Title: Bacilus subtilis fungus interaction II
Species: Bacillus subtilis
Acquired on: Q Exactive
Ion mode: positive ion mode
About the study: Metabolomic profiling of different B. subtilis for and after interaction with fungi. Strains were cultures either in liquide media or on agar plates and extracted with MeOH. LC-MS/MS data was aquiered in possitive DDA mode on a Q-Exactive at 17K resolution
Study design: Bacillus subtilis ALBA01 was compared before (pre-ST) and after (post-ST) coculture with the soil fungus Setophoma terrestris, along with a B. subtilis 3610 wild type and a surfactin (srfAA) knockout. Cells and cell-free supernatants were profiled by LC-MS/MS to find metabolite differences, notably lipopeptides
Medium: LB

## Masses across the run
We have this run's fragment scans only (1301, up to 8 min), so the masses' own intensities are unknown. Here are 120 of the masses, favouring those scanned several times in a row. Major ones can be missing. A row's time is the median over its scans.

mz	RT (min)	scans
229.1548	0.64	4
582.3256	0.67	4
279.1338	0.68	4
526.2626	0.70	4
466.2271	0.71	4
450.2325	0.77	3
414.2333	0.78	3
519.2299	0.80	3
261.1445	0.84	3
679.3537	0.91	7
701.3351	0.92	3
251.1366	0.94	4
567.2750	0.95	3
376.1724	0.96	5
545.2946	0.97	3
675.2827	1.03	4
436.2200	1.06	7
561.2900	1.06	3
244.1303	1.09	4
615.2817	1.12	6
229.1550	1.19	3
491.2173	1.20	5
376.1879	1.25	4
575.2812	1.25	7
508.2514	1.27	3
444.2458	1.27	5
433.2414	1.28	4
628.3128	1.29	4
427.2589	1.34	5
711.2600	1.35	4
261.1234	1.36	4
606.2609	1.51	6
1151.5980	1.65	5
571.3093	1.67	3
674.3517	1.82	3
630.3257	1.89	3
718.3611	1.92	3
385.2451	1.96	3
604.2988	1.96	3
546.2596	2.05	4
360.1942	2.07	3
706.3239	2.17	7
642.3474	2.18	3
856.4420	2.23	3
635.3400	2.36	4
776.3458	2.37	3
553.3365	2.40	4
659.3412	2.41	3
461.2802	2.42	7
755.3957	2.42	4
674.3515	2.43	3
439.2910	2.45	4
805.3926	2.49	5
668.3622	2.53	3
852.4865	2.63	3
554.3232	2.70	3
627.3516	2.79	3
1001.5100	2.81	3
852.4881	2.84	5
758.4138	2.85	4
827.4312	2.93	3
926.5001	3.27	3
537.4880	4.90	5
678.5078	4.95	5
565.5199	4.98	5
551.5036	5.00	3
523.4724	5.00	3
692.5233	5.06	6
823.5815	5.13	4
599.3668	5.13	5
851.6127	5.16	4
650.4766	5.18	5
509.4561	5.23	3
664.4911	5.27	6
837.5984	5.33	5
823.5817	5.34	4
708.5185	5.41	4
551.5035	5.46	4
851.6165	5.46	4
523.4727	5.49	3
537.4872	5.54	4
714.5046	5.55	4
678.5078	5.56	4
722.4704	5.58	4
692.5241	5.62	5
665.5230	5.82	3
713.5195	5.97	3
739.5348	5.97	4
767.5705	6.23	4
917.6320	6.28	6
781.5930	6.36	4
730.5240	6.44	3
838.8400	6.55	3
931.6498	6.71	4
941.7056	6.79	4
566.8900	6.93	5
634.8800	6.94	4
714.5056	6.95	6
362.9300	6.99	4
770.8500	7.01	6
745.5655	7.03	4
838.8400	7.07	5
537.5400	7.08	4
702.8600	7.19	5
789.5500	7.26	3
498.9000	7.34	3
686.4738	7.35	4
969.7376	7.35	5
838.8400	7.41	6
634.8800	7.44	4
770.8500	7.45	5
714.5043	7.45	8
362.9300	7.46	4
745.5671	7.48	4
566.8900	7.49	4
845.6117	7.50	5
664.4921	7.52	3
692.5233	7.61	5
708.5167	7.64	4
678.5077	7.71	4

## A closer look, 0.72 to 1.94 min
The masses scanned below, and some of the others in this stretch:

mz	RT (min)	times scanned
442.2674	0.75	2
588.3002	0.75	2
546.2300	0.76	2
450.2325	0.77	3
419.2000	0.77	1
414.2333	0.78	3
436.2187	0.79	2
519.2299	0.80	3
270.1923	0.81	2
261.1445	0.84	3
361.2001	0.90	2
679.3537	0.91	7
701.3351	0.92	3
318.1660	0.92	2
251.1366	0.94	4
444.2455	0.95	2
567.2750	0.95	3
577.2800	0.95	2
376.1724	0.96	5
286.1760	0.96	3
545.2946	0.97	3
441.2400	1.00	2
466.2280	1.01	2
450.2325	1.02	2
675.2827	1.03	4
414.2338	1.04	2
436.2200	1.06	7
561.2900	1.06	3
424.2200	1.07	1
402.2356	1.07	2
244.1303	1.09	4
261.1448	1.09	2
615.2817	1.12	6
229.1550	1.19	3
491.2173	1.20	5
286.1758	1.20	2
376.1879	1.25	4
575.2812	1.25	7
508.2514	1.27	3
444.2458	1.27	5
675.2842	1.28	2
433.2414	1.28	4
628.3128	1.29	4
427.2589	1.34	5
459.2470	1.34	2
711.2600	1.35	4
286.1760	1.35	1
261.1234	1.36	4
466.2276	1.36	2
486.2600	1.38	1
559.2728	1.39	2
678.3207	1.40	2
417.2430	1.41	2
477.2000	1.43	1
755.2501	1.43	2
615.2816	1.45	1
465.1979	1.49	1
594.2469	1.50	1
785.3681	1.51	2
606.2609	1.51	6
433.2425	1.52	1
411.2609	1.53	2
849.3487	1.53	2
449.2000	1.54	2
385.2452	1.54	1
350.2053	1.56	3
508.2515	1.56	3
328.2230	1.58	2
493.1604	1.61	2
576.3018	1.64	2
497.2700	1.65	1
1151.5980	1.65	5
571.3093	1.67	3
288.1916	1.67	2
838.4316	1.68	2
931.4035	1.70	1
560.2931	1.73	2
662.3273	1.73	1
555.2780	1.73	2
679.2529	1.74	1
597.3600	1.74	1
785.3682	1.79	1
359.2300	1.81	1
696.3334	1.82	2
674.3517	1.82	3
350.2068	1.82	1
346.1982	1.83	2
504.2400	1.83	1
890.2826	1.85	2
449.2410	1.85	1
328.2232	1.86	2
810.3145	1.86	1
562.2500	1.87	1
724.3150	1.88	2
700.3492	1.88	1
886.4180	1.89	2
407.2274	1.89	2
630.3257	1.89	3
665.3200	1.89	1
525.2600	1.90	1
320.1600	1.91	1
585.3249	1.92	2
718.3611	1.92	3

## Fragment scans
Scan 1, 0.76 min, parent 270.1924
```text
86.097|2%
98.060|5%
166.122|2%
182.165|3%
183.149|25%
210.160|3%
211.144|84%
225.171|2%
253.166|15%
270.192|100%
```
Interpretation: C12H24N5O2+; most likely C12H23N5O2 as [M+H]+. No structure assigned. Likely class: Carboxylic acids and derivatives.
Ranked candidates for C12H23N5O2 [M+H]+: cyclo(L-Leu-Arg), CC(C)CC1NC(=O)C(CCCNC(=N)N)NC1=O, p=0.44; CCC(C)C1NC(=O)C(CCCNC(=N)N)NC1=O (in silico), p=0.07; none of these, p=0.49
Peak assignments: 98.060: C5H8NO+ loss of C7H16N4O; 183.149: C10H19N2O+ loss of C2H5N3O; 211.144: C11H19N2O2+ loss of CH5N3; 253.166: C12H21N4O2+ loss of NH3; 270.192: C12H24N5O2+ precursor

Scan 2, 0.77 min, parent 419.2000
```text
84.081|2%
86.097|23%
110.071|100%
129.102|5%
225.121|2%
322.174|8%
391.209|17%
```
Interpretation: C17H28N6NaO5+; most likely C17H28N6O5 as [M+Na]+. No structure assigned. This ion alone may not settle the call.
Peak assignments: 86.097: C5H12N+; 110.071: C5H8N3+; 129.102: C6H13N2O+; 322.174: C14H25N3NaO4+ loss of C3H3N3O

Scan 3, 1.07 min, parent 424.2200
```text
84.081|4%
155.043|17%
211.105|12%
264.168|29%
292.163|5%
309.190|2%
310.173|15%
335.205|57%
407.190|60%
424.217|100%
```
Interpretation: C17H31N5NaO6+; most likely C17H31N5O6 as [M+Na]+. No structure assigned.
Peak assignments: 84.081: C5H10N+; 155.043: C4H8N2NaO3+; 211.105: C8H16N2NaO3+; 335.205: C15H28N4NaO3+ loss of C2H3NO3; 407.190: C17H28N4NaO6+ loss of NH3; 424.217: C17H31N5NaO6+ precursor

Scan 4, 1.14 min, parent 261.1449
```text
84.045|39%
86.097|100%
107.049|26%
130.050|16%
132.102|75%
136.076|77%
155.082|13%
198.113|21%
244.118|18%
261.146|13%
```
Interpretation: C11H21N2O5+; most likely C11H20N2O5 as [M+H]+. No structure assigned. Likely class: Carboxylic acids and derivatives.
Ranked candidates for C11H20N2O5 [M+H]+: gamma-Glutamylleucine, CC(C)CC(NC(=O)CCC(N)C(=O)O)C(=O)O, p=0.21; gamma-Glu-Ile, CCC(C)C(NC(=O)CCC(N)C(=O)O)C(=O)O, p=0.05; none of these, p=0.74
Peak assignments: 84.045: C4H6NO+ loss of C7H15NO4; 86.097: C5H12N+ loss of C6H9NO5; 107.049: C7H7O+; 130.050: C5H8NO3+ loss of C6H13NO2; 132.102: C6H14NO2+ loss of C5H7NO3; 136.076: C8H10NO+; 155.082: C7H11N2O2+ loss of C4H10O3; 198.113: C10H16NO3+ loss of CH5NO2; 244.118: C11H18NO5+ loss of NH3; 261.146: C11H21N2O5+ precursor

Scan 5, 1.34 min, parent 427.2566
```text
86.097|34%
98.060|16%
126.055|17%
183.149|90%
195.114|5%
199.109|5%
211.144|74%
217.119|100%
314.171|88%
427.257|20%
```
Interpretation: C20H35N4O6+; most likely C20H34N4O6 as [M+H]+. No structure assigned. Likely class: Polypeptides.
Ranked candidates for C20H34N4O6 [M+H]+: CC(C)CC(N)C(=O)N1CCCC1C(=O)N1CCCC1C(=O)NC(C(=O)O)C(C)O (in silico), p=0.12; CCC(C)C(N)C(=O)N1CCCC1C(=O)N1CCCC1C(=O)NC(C(=O)O)C(C)O (in silico), p=0.08; none of these, p=0.80
Peak assignments: 86.097: C5H12N+; 98.060: C5H8NO+; 126.055: C6H8NO2+; 183.149: C10H19N2O+; 195.114: C10H15N2O2+; 199.109: C9H15N2O3+; 211.144: C11H19N2O2+; 217.119: C9H17N2O4+; 314.171: C14H24N3O5+ loss of C6H11NO; 427.257: C20H35N4O6+ precursor

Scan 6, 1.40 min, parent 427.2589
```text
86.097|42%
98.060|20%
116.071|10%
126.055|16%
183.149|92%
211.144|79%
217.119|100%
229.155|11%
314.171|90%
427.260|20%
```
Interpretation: By mass alone: 126.055 C6H8NO2+, 116.071 C5H10NO2+, 98.060 C5H8NO+, 86.097 C5H12N+. Commonly read as 86.097 (leucine or isoleucine immonium), though other structures fit. No confident formula. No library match.

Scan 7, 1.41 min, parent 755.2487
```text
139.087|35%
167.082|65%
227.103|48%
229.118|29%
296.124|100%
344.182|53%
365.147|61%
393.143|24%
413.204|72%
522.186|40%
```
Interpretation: By mass alone: 167.082 C8H11N2O2+, 139.087 C7H11N2O+. No confident formula. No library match.

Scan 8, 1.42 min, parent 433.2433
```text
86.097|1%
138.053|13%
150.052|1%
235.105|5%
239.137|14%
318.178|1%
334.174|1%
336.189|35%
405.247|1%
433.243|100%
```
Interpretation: Tentatively CC(C)C(N)C(=O)NC(C(=O)N1CCCC1C(=O)N1CCCC1C(=O)O)C(C)C or a related isomer (C20H34N4O5, [M+Na]+). Likely class: Polypeptides.
Peak assignments: 138.053: C5H9NNaO2+; 150.052: C6H9NNaO2+; 235.105: C10H16N2NaO3+ loss of C10H18N2O2; 239.137: C10H20N2NaO3+ loss of C10H14N2O2; 336.189: C15H27N3NaO4+ loss of C5H7NO; 433.243: C20H34N4NaO5+ precursor

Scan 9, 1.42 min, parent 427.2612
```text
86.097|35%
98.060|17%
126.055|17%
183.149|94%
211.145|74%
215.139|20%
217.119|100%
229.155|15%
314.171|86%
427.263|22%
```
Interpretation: By mass alone: 126.055 C6H8NO2+, 98.060 C5H8NO+, 86.097 C5H12N+. Commonly read as 86.097 (leucine or isoleucine immonium), though other structures fit. No confident formula. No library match.

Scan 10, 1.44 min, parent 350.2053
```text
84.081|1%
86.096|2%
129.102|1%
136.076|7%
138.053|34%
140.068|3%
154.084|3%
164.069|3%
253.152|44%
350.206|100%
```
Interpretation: C16H29N3NaO4+; most likely C16H29N3O4 as [M+Na]+. No structure assigned. Likely class: Carboxylic acids and derivatives.
Ranked candidates for C16H29N3O4 [M+Na]+: Val-Leu-Pro, CC(C)CC(NC(=O)C(N)C(C)C)C(=O)N1CCCC1C(=O)O, p=0.22; Val-Ile-Pro, CCC(C)C(NC(=O)C(N)C(C)C)C(=O)N1CCCC1C(=O)O, p=0.14; none of these, p=0.64
Peak assignments: 86.096: C5H12N+; 136.076: C8H10NO+; 138.053: C5H9NNaO2+; 140.068: C5H11NNaO2+; 154.084: C6H13NNaO2+ loss of C10H16N2O2; 164.069: C7H11NNaO2+ loss of C9H18N2O2; 253.152: C11H22N2NaO3+ loss of C5H7NO; 350.206: C16H29N3NaO4+ precursor

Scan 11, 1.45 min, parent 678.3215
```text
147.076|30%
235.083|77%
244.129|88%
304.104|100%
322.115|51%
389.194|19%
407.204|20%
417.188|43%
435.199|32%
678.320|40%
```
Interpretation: Best ion formula, uncertain: C29H44N9O10+. Likely class: Polypeptides.
Peak assignments: 147.076: C5H11N2O3+; 244.129: C10H18N3O4+; 678.320: C29H44N9O10+ precursor

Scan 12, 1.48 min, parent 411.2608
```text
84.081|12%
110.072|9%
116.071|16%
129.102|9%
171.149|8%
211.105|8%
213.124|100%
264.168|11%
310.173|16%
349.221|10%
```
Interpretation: Tentatively CC(C)C(N)C(=O)NC(C(=O)N1CCCC1C(=O)N1CCCC1C(=O)O)C(C)C or a related isomer (C20H34N4O5, [M+H]+).
Peak assignments: 84.081: C5H10N+; 110.072: C5H8N3+; 116.071: C5H10NO2+; 129.102: C6H13N2O+; 171.149: C9H19N2O+; 213.124: C10H17N2O3+ loss of C10H18N2O2

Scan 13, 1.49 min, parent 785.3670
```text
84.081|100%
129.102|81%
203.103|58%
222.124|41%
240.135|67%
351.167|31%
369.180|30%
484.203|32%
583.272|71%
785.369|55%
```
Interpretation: C33H53N8O14+; most likely C33H52N8O14 as [M+H]+. No structure assigned.
Ranked candidates for C33H52N8O14 [M+H]+: CC(C)C(NC(=O)C(CC(=O)O)NC(=O)C(CCC(=O)O)NC(=O)C(CCCCN)NC(=O)C1CCC(=O)N1)C(=O)N1CCCC1C(=O)NC(CO)C(=O)O (in silico), p=0.17; none of these, p=0.83
Peak assignments: 84.081: C5H10N+; 129.102: C6H13N2O+; 203.103: C8H15N2O4+; 222.124: C11H16N3O2+; 240.135: C11H18N3O3+; 785.369: C33H53N8O14+ precursor

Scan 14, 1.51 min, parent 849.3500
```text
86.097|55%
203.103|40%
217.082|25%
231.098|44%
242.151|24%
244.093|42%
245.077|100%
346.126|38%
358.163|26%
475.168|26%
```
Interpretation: C33H53N8O18+; most likely C33H52N8O18 as [M+H]+. No structure assigned.
Peak assignments: 86.097: C5H12N+; 203.103: C8H15N2O4+; 217.082: C8H13N2O5+; 231.098: C9H15N2O5+; 242.151: C11H20N3O3+; 244.093: C9H14N3O5+; 245.077: C9H13N2O6+

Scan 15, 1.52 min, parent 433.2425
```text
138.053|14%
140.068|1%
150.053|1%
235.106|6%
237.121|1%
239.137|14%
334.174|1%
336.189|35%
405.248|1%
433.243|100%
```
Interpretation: Appears at about the same time as scan 12, and the two masses fit one molecule, C20H34N4O5, as [M+H]+ there and [M+Na]+ here. Tentatively CC(C)C(N)C(=O)NC(C(=O)N1CCCC1C(=O)N1CCCC1C(=O)O)C(C)C or a related isomer (C20H34N4O5, [M+Na]+). Likely class: Polypeptides.
Peak assignments: 138.053: C5H9NNaO2+; 235.106: C10H16N2NaO3+ loss of C10H18N2O2; 239.137: C10H20N2NaO3+ loss of C10H14N2O2; 336.189: C15H27N3NaO4+ loss of C5H7NO; 433.243: C20H34N4NaO5+ precursor

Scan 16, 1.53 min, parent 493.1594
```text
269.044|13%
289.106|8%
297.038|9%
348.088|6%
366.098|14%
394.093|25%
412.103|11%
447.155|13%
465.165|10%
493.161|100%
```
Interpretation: Precursor loses CO to 465.165, CH2O2 to 447.155. Ranked ion formulas (unconfirmed): C26H25N2O8+ 0.30. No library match.

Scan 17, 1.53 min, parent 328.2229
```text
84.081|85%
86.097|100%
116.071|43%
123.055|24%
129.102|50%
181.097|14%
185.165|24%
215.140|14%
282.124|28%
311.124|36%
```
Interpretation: Elutes with scan 10, and the two masses fit one molecule, C16H29N3O4, as [M+Na]+ there and [M+H]+ here. The ion is then C16H30N3O4+.
Ranked candidates for C16H29N3O4 [M+H]+: Leu-Val-Pro, CC(C)CC(N)C(=O)NC(C(=O)N1CCCC1C(=O)O)C(C)C, p=0.11; Ile-Val-Pro, CCC(C)C(N)C(=O)NC(C(=O)N1CCCC1C(=O)O)C(C)C, p=0.08; Val-Ile-Pro, CCC(C)C(NC(=O)C(N)C(C)C)C(=O)N1CCCC1C(=O)O, p=0.06; C=C(NC(=O)C(N)C(C)CC)C(=O)NC(C(=O)OC)C(C)CC (in silico), p=0.03; none of these, p=0.72
Peak assignments: 84.081: C5H10N+; 86.097: C5H12N+; 116.071: C5H10NO2+; 123.055: C6H7N2O+; 129.102: C6H13N2O+ loss of C10H17NO3; 181.097: C9H13N2O2+ loss of C7H17NO2; 185.165: C10H21N2O+ loss of C6H9NO3; 215.140: C10H19N2O3+ loss of C6H11NO

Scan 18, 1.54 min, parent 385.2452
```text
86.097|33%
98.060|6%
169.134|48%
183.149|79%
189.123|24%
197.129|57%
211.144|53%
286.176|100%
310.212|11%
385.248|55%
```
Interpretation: By mass alone: 98.060 C5H8NO+, 86.097 C5H12N+. Commonly read as 86.097 (leucine or isoleucine immonium), though other structures fit. Ranked ion formulas (unconfirmed): C18H33N4O5+ 0.36. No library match.

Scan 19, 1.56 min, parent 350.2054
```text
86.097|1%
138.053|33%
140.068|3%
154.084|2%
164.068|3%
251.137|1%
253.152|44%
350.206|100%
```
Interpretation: C16H29N3NaO4+; most likely C16H29N3O4 as [M+Na]+. No structure assigned. Likely class: Carboxylic acids and derivatives.
Ranked candidates for C16H29N3O4 [M+Na]+: Val-Leu-Pro, CC(C)CC(NC(=O)C(N)C(C)C)C(=O)N1CCCC1C(=O)O, p=0.22; Val-Ile-Pro, CCC(C)C(NC(=O)C(N)C(C)C)C(=O)N1CCCC1C(=O)O, p=0.14; none of these, p=0.64
Peak assignments: 138.053: C5H9NNaO2+; 140.068: C5H11NNaO2+; 154.084: C6H13NNaO2+ loss of C10H16N2O2; 164.068: C7H11NNaO2+ loss of C9H18N2O2; 253.152: C11H22N2NaO3+ loss of C5H7NO; 350.206: C16H29N3NaO4+ precursor

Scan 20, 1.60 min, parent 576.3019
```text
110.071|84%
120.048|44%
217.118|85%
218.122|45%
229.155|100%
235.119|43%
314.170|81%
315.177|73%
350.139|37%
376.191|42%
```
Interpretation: By mass alone: 110.071 C5H8N3+. Commonly read as 110.071 (histidine immonium), though other structures fit. No confident formula. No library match.

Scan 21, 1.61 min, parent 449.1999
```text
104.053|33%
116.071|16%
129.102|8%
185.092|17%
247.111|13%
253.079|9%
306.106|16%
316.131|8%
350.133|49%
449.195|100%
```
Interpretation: By mass alone: 116.071 C5H10NO2+. No confident formula. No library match.

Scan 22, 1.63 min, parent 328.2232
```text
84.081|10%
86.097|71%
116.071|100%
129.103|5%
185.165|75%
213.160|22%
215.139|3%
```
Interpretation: Comes out with scan 10, and together they fit one molecule, C16H29N3O4, as [M+Na]+ there and [M+H]+ here. The ion is then C16H30N3O4+.
Ranked candidates for C16H29N3O4 [M+H]+: Ile-Val-Pro, CCC(C)C(N)C(=O)NC(C(=O)N1CCCC1C(=O)O)C(C)C, p=0.10; Val-Ile-Pro, CCC(C)C(NC(=O)C(N)C(C)C)C(=O)N1CCCC1C(=O)O, p=0.08; Leu-Val-Pro, CC(C)CC(N)C(=O)NC(C(=O)N1CCCC1C(=O)O)C(C)C, p=0.06; Val-Leu-Pro, CC(C)CC(NC(=O)C(N)C(C)C)C(=O)N1CCCC1C(=O)O, p=0.04; none of these, p=0.72
Peak assignments: 84.081: C5H10N+; 86.097: C5H12N+; 116.071: C5H10NO2+; 129.103: C6H13N2O+ loss of C10H17NO3; 185.165: C10H21N2O+ loss of C6H9NO3; 213.160: C11H21N2O2+ loss of C5H9NO2

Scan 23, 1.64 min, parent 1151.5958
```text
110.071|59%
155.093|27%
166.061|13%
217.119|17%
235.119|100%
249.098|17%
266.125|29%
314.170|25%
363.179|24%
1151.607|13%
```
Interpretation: By mass alone: 155.093 C6H11N4O+, 110.071 C5H8N3+. Commonly read as 110.071 (histidine immonium), though other structures fit. No confident formula. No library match.

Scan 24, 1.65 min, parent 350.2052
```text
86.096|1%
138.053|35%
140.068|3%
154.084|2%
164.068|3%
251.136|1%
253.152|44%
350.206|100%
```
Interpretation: C16H29N3NaO4+; most likely C16H29N3O4 as [M+Na]+. No structure assigned. Likely class: Carboxylic acids and derivatives.
Ranked candidates for C16H29N3O4 [M+Na]+: Val-Leu-Pro, CC(C)CC(NC(=O)C(N)C(C)C)C(=O)N1CCCC1C(=O)O, p=0.22; Val-Ile-Pro, CCC(C)C(NC(=O)C(N)C(C)C)C(=O)N1CCCC1C(=O)O, p=0.14; none of these, p=0.64
Peak assignments: 138.053: C5H9NNaO2+; 140.068: C5H11NNaO2+; 154.084: C6H13NNaO2+ loss of C10H16N2O2; 164.068: C7H11NNaO2+ loss of C9H18N2O2; 253.152: C11H22N2NaO3+ loss of C5H7NO; 350.206: C16H29N3NaO4+ precursor

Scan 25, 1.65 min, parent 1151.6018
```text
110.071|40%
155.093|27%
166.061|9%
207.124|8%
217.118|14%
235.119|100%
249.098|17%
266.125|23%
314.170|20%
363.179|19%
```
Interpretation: By mass alone: 155.093 C6H11N4O+, 110.071 C5H8N3+. Commonly read as 110.071 (histidine immonium), though other structures fit. No confident formula. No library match.

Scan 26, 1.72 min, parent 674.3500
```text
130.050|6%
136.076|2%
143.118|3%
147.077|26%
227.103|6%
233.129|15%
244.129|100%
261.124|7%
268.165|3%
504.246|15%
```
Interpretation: Tentatively CC(N)C(=O)NC(C(=O)N1CCCC1C(=O)NC(Cc1ccc(O)cc1)C(=O)N1CCCC1C(=O)NC(CCC(N)=O)C(=O)O)C(C)C or a related isomer (C32H47N7O9, [M+H]+).
Peak assignments: 130.050: C5H8NO3+; 147.077: C5H11N2O3+; 227.103: C10H15N2O4+; 233.129: C13H17N2O2+; 244.129: C10H18N3O4+; 261.124: C14H17N2O3+; 504.246: C24H34N5O7+ loss of C8H14N2O2

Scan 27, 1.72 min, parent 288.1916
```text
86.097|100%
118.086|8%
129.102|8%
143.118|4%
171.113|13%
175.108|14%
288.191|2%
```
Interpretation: Tentatively Ile-Gly-Val, CCC(C)C(N)C(=O)NCC(=O)NC(C(=O)O)C(C)C or a related isomer (C13H25N3O4, [M+H]+). Likely class: Polypeptides.
Peak assignments: 86.097: C5H12N+; 118.086: C5H12NO2+ loss of C8H14N2O2; 129.102: C6H13N2O+ loss of C7H13NO3; 143.118: C7H15N2O+ loss of C6H11NO3; 171.113: C8H15N2O2+ loss of C5H11NO2; 175.108: C7H15N2O3+ loss of C6H11NO; 288.191: C13H26N3O4+ precursor

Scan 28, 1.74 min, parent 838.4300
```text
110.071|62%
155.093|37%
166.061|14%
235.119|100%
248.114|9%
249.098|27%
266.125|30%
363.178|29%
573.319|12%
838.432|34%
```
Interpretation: By mass alone: 155.093 C6H11N4O+, 110.071 C5H8N3+. Commonly read as 110.071 (histidine immonium), though other structures fit. No confident formula. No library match.

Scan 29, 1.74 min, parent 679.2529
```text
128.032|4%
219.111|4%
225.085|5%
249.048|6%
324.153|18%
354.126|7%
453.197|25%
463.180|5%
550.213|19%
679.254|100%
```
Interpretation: C27H40N6NaO13+; most likely C27H40N6O13 as [M+Na]+. No structure assigned.
Peak assignments: 128.032: C3H7NNaO3+; 219.111: C10H16N2NaO2+; 225.085: C8H14N2NaO4+; 249.048: C9H10N2NaO5+; 550.213: C22H33N5NaO10+ loss of C5H7NO3; 679.254: C27H40N6NaO13+ precursor

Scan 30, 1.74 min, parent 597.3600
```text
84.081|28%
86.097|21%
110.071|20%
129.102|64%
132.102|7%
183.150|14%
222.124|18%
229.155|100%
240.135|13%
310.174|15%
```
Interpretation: Comes out with scan 27, and the two masses fit one molecule, C13H25N3O4, as [M+H]+ there and [2M+Na]+ here. That would make the ion C26H50N6NaO8+.
Peak assignments: 84.081: C5H10N+; 86.097: C5H12N+; 110.071: C5H8N3+; 129.102: C6H13N2O+; 132.102: C6H14NO2+; 183.150: C10H19N2O+; 229.155: C11H21N2O3+; 240.135: C11H18N3O3+; 310.174: C13H25N3NaO4+

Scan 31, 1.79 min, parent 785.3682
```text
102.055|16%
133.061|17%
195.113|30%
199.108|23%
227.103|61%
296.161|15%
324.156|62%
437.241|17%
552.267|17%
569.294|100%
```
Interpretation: C33H53N8O14+; most likely C33H52N8O14 as [M+H]+. No structure assigned.
Peak assignments: 102.055: C4H8NO2+; 133.061: C4H9N2O3+; 195.113: C10H15N2O2+; 199.108: C9H15N2O3+; 227.103: C10H15N2O4+; 296.161: C14H22N3O4+

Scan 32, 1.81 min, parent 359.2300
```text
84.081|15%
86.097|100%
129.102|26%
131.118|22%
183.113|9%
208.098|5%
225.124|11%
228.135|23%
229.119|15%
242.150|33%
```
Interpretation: C16H31N4O5+; most likely C16H30N4O5 as [M+H]+. No structure assigned. Likely class: Carboxylic acids and derivatives.
Ranked candidates for C16H30N4O5 [M+H]+: Ile-Gln-Val, CCC(C)C(N)C(=O)NC(CCC(N)=O)C(=O)NC(C(=O)O)C(C)C, p=0.19; Leu-Gln-Val, CC(C)CC(N)C(=O)NC(CCC(N)=O)C(=O)NC(C(=O)O)C(C)C, p=0.11; none of these, p=0.70
Peak assignments: 84.081: C5H10N+; 86.097: C5H12N+; 129.102: C6H13N2O+; 131.118: C6H15N2O+; 183.113: C9H15N2O2+ loss of C7H16N2O3; 225.124: C11H17N2O3+ loss of C5H14N2O2; 228.135: C10H18N3O3+ loss of C6H13NO2; 229.119: C10H17N2O4+ loss of C6H14N2O; 242.150: C11H20N3O3+ loss of C5H11NO2

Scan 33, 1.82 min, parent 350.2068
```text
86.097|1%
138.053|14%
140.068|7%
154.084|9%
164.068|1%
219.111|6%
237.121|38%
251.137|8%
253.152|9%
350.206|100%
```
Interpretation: C16H29N3NaO4+; most likely C16H29N3O4 as [M+Na]+. No structure assigned.
Peak assignments: 138.053: C5H9NNaO2+; 140.068: C5H11NNaO2+; 154.084: C6H13NNaO2+ loss of C10H16N2O2; 219.111: C10H16N2NaO2+ loss of C6H13NO2; 237.121: C10H18N2NaO3+ loss of C6H11NO; 251.137: C11H20N2NaO3+ loss of C5H9NO; 253.152: C11H22N2NaO3+ loss of C5H7NO; 350.206: C16H29N3NaO4+ precursor

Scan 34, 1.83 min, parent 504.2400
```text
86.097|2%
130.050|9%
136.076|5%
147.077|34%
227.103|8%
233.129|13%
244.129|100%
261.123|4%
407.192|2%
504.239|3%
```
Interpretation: By mass alone: 147.077 C5H11N2O3+, 130.050 C5H8NO3+. Ranked ion formulas (unconfirmed): C18H38N3O13+ 0.49. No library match.

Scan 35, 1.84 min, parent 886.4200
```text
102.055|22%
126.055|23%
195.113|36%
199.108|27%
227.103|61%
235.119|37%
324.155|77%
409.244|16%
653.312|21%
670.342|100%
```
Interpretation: By mass alone: 102.055 C4H8NO2+. No confident formula. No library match.

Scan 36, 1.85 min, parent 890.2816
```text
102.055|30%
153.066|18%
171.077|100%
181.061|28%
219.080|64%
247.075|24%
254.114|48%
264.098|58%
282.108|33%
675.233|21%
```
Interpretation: By mass alone: 171.077 C7H11N2O3+, 153.066 C7H9N2O2+, 102.055 C4H8NO2+. No confident formula. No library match.

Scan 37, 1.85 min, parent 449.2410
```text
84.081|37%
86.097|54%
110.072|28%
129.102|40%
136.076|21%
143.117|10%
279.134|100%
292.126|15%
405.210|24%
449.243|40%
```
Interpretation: Best ion formula, uncertain: C22H33N4O6+.
Peak assignments: 84.081: C5H10N+; 86.097: C5H12N+; 110.072: C5H8N3+; 129.102: C6H13N2O+; 136.076: C8H10NO+; 143.117: C7H15N2O+; 279.134: C14H19N2O4+ loss of C8H14N2O2; 449.243: C22H33N4O6+ precursor

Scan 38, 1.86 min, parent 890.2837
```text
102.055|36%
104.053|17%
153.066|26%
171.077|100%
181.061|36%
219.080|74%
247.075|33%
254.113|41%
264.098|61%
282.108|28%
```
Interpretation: By mass alone: 171.077 C7H11N2O3+, 153.066 C7H9N2O2+, 102.055 C4H8NO2+. No confident formula. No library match.

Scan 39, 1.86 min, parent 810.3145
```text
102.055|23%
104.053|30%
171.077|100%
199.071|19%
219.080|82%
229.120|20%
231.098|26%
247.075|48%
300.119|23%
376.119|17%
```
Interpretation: By mass alone: 171.077 C7H11N2O3+, 102.055 C4H8NO2+. No confident formula. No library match.

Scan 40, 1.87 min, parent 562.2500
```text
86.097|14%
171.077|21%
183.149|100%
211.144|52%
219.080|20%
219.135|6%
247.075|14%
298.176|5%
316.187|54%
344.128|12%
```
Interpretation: By mass alone: 171.077 C7H11N2O3+, 86.097 C5H12N+. No confident formula. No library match.

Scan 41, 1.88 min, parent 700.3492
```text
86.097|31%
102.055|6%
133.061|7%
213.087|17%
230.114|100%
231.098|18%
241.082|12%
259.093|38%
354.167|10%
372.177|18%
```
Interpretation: C30H50N7O12+; most likely C30H49N7O12 as [M+H]+. No structure assigned. Likely class: Carboxylic acids and derivatives.
Ranked candidates for C30H49N7O12 [M+H]+: CCC(C)C(NC(=O)C(CCC(=O)O)NC(=O)C(N)CCC(=O)O)C(=O)NC(C(=O)N1CCCC1C(=O)NC(CC(N)=O)C(=O)O)C(C)C, p=0.49; none of these, p=0.51
Peak assignments: 86.097: C5H12N+; 102.055: C4H8NO2+; 133.061: C4H9N2O3+; 213.087: C9H13N2O4+; 231.098: C9H15N2O5+; 241.082: C10H13N2O5+; 259.093: C10H15N2O6+

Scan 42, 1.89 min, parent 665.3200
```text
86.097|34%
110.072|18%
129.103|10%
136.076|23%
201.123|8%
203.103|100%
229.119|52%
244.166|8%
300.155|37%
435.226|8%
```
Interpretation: By mass alone: 129.103 C6H13N2O+, 86.097 C5H12N+. Commonly read as 86.097 (leucine or isoleucine immonium), though other structures fit. No confident formula. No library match.

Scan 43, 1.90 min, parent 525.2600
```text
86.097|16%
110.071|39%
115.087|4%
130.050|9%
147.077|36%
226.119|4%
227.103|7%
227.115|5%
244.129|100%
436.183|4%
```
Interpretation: By mass alone: 147.077 C5H11N2O3+, 130.050 C5H8NO3+, 110.071 C5H8N3+, 86.097 C5H12N+. Commonly read as 110.071 (histidine immonium), 86.097 (leucine or isoleucine immonium), though other structures fit. No confident formula. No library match.

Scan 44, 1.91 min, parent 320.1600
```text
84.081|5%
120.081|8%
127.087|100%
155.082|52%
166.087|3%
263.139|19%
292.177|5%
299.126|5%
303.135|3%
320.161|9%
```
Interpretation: Composition C16H22N3O4+; not identified further. Likely class: Polypeptides.
Peak assignments: 84.081: C5H10N+; 120.081: C8H10N+; 127.087: C6H11N2O+ loss of C10H11NO3; 155.082: C7H11N2O2+ loss of C9H11NO2; 263.139: C14H19N2O3+ loss of C2H3NO; 320.161: C16H22N3O4+ precursor

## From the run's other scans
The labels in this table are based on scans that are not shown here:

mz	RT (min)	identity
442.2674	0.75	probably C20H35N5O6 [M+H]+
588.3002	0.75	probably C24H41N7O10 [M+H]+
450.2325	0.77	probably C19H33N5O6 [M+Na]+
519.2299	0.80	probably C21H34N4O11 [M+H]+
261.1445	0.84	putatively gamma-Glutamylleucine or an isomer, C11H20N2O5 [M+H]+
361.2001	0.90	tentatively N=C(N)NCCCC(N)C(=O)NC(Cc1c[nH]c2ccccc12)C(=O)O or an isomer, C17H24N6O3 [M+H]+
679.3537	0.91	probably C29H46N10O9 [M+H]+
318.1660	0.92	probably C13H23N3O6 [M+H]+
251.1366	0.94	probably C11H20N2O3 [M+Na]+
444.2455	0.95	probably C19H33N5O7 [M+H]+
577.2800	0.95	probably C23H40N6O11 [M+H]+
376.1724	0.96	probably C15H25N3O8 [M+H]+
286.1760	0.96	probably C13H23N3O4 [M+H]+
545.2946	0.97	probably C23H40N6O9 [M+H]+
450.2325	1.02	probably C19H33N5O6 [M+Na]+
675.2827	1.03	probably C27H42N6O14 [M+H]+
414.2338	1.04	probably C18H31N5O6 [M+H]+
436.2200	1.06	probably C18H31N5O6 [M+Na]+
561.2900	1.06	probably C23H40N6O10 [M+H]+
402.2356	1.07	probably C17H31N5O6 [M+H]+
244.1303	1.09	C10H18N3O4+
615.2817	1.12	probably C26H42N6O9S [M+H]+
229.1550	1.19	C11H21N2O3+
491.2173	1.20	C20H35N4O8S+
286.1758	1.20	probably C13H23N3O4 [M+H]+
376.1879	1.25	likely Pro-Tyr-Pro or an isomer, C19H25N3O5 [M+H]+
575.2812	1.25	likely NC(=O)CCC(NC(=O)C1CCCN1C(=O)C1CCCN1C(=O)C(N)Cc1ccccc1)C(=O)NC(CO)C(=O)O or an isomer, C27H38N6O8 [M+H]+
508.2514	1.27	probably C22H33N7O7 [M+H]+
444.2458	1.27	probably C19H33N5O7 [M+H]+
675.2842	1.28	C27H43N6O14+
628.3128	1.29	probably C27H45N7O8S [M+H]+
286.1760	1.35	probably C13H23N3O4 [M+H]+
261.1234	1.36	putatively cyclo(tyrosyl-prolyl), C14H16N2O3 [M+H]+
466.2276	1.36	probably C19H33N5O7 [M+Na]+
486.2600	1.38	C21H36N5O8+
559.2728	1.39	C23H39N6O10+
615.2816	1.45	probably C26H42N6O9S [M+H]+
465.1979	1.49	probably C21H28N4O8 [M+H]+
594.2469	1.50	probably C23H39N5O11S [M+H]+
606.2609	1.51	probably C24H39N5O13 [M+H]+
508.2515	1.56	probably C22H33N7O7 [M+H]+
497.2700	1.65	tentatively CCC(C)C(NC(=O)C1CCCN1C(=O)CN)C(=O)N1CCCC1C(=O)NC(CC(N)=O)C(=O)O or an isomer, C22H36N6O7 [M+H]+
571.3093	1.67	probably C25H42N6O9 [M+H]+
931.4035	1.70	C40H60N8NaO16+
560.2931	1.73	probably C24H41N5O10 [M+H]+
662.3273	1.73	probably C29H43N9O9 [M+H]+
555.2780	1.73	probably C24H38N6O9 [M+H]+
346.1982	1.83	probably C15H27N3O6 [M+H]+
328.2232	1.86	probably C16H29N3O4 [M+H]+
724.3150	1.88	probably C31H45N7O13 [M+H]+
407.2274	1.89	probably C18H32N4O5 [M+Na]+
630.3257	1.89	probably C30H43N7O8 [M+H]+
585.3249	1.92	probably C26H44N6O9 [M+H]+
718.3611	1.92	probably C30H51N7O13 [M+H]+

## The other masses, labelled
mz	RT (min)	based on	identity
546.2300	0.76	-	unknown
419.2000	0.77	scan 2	probably C17H28N6O5 [M+Na]+
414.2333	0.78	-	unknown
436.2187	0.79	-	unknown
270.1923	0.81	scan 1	probably C12H23N5O2 [M+H]+
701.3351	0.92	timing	probably [M+Na]+ of the molecule that gives 679.3537 (C29H46N10O9)
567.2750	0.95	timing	probably [M+Na]+ of the molecule that gives 545.2946 (C23H40N6O9)
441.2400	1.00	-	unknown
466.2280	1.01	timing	probably [M+Na]+ of the molecule that gives 444.2455 (C19H33N5O7)
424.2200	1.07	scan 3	probably C17H31N5O6 [M+Na]+
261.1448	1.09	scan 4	probably C11H20N2O5 [M+H]+
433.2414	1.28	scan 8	tentatively CC(C)C(N)C(=O)NC(C(=O)N1CCCC1C(=O)N1CCCC1C(=O)O)C(C)C or an isomer, C20H34N4O5 [M+Na]+
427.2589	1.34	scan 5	probably C20H34N4O6 [M+H]+
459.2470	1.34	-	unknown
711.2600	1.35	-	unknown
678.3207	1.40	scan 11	tentatively C29H44N9O10+
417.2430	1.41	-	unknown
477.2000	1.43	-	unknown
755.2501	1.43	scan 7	unknown
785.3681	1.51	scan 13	probably C33H52N8O14 [M+H]+
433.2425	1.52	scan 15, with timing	probably [M+Na]+ of the molecule that gives 411.2609 (C20H34N4O5)
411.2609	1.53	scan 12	tentatively CC(C)C(N)C(=O)NC(C(=O)N1CCCC1C(=O)N1CCCC1C(=O)O)C(C)C or an isomer, C20H34N4O5 [M+H]+
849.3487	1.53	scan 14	probably C33H52N8O18 [M+H]+
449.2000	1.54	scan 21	unknown
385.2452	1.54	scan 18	unknown
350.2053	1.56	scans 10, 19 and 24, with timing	probably [M+Na]+ of the molecule that gives 328.2230 (C16H29N3O4)
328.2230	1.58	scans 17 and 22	probably C16H29N3O4 [M+H]+
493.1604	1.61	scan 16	unknown
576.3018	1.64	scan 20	unknown
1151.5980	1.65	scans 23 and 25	unknown
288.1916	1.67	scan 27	tentatively Ile-Gly-Val or an isomer, C13H25N3O4 [M+H]+
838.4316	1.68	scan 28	unknown
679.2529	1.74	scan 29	probably C27H40N6O13 [M+Na]+
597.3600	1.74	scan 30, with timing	probably [2M+Na]+ of the molecule that gives 288.1916 (tentatively Ile-Gly-Val or an isomer)
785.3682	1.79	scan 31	probably C33H52N8O14 [M+H]+
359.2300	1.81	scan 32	probably C16H30N4O5 [M+H]+
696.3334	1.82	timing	probably [M+Na]+ of the molecule that gives 674.3517 (C32H47N7O9)
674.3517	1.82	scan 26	tentatively CC(N)C(=O)NC(C(=O)N1CCCC1C(=O)NC(Cc1ccc(O)cc1)C(=O)N1CCCC1C(=O)NC(CCC(N)=O)C(=O)O)C(C)C or an isomer, C32H47N7O9 [M+H]+
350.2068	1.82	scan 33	probably C16H29N3O4 [M+Na]+
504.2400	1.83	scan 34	unknown
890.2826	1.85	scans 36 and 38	unknown
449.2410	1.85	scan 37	tentatively C22H33N4O6+
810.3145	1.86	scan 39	unknown
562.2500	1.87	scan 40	unknown
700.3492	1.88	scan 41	probably C30H49N7O12 [M+H]+
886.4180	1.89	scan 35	unknown
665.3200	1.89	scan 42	unknown
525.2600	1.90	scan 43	unknown
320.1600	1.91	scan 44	C16H22N3O4+

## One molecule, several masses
- At 0.91 min, 2 masses probably come from one molecule, C29H46N10O9: 679.3537 [M+H]+ and 701.3351 [M+Na]+.
- At 0.95 min, 2 masses probably come from one molecule, C19H33N5O7: 444.2455 [M+H]+ and 466.2280 [M+Na]+.
- At 0.97 min, 2 masses probably come from one molecule, C23H40N6O9: 545.2946 [M+H]+ and 567.2750 [M+Na]+.
- At 1.53 min, 2 masses probably come from one molecule, tentatively CC(C)C(N)C(=O)NC(C(=O)N1CCCC1C(=O)N1CCCC1C(=O)O)C(C)C or an isomer (C20H34N4O5): 411.2609 [M+H]+ and 433.2425 [M+Na]+.
- At 1.58 min, 2 masses probably come from one molecule, C16H29N3O4: 328.2230 [M+H]+ and 350.2053 [M+Na]+.
- At 1.67 min, 2 masses probably come from one molecule, tentatively Ile-Gly-Val or an isomer (C13H25N3O4): 288.1916 [M+H]+ and 597.3600 [2M+Na]+.
- At 1.82 min, 2 masses probably come from one molecule, tentatively CC(N)C(=O)NC(C(=O)N1CCCC1C(=O)NC(Cc1ccc(O)cc1)C(=O)N1CCCC1C(=O)NC(CCC(N)=O)C(=O)O)C(C)C or an isomer (C32H47N7O9): 674.3517 [M+H]+ and 696.3334 [M+Na]+.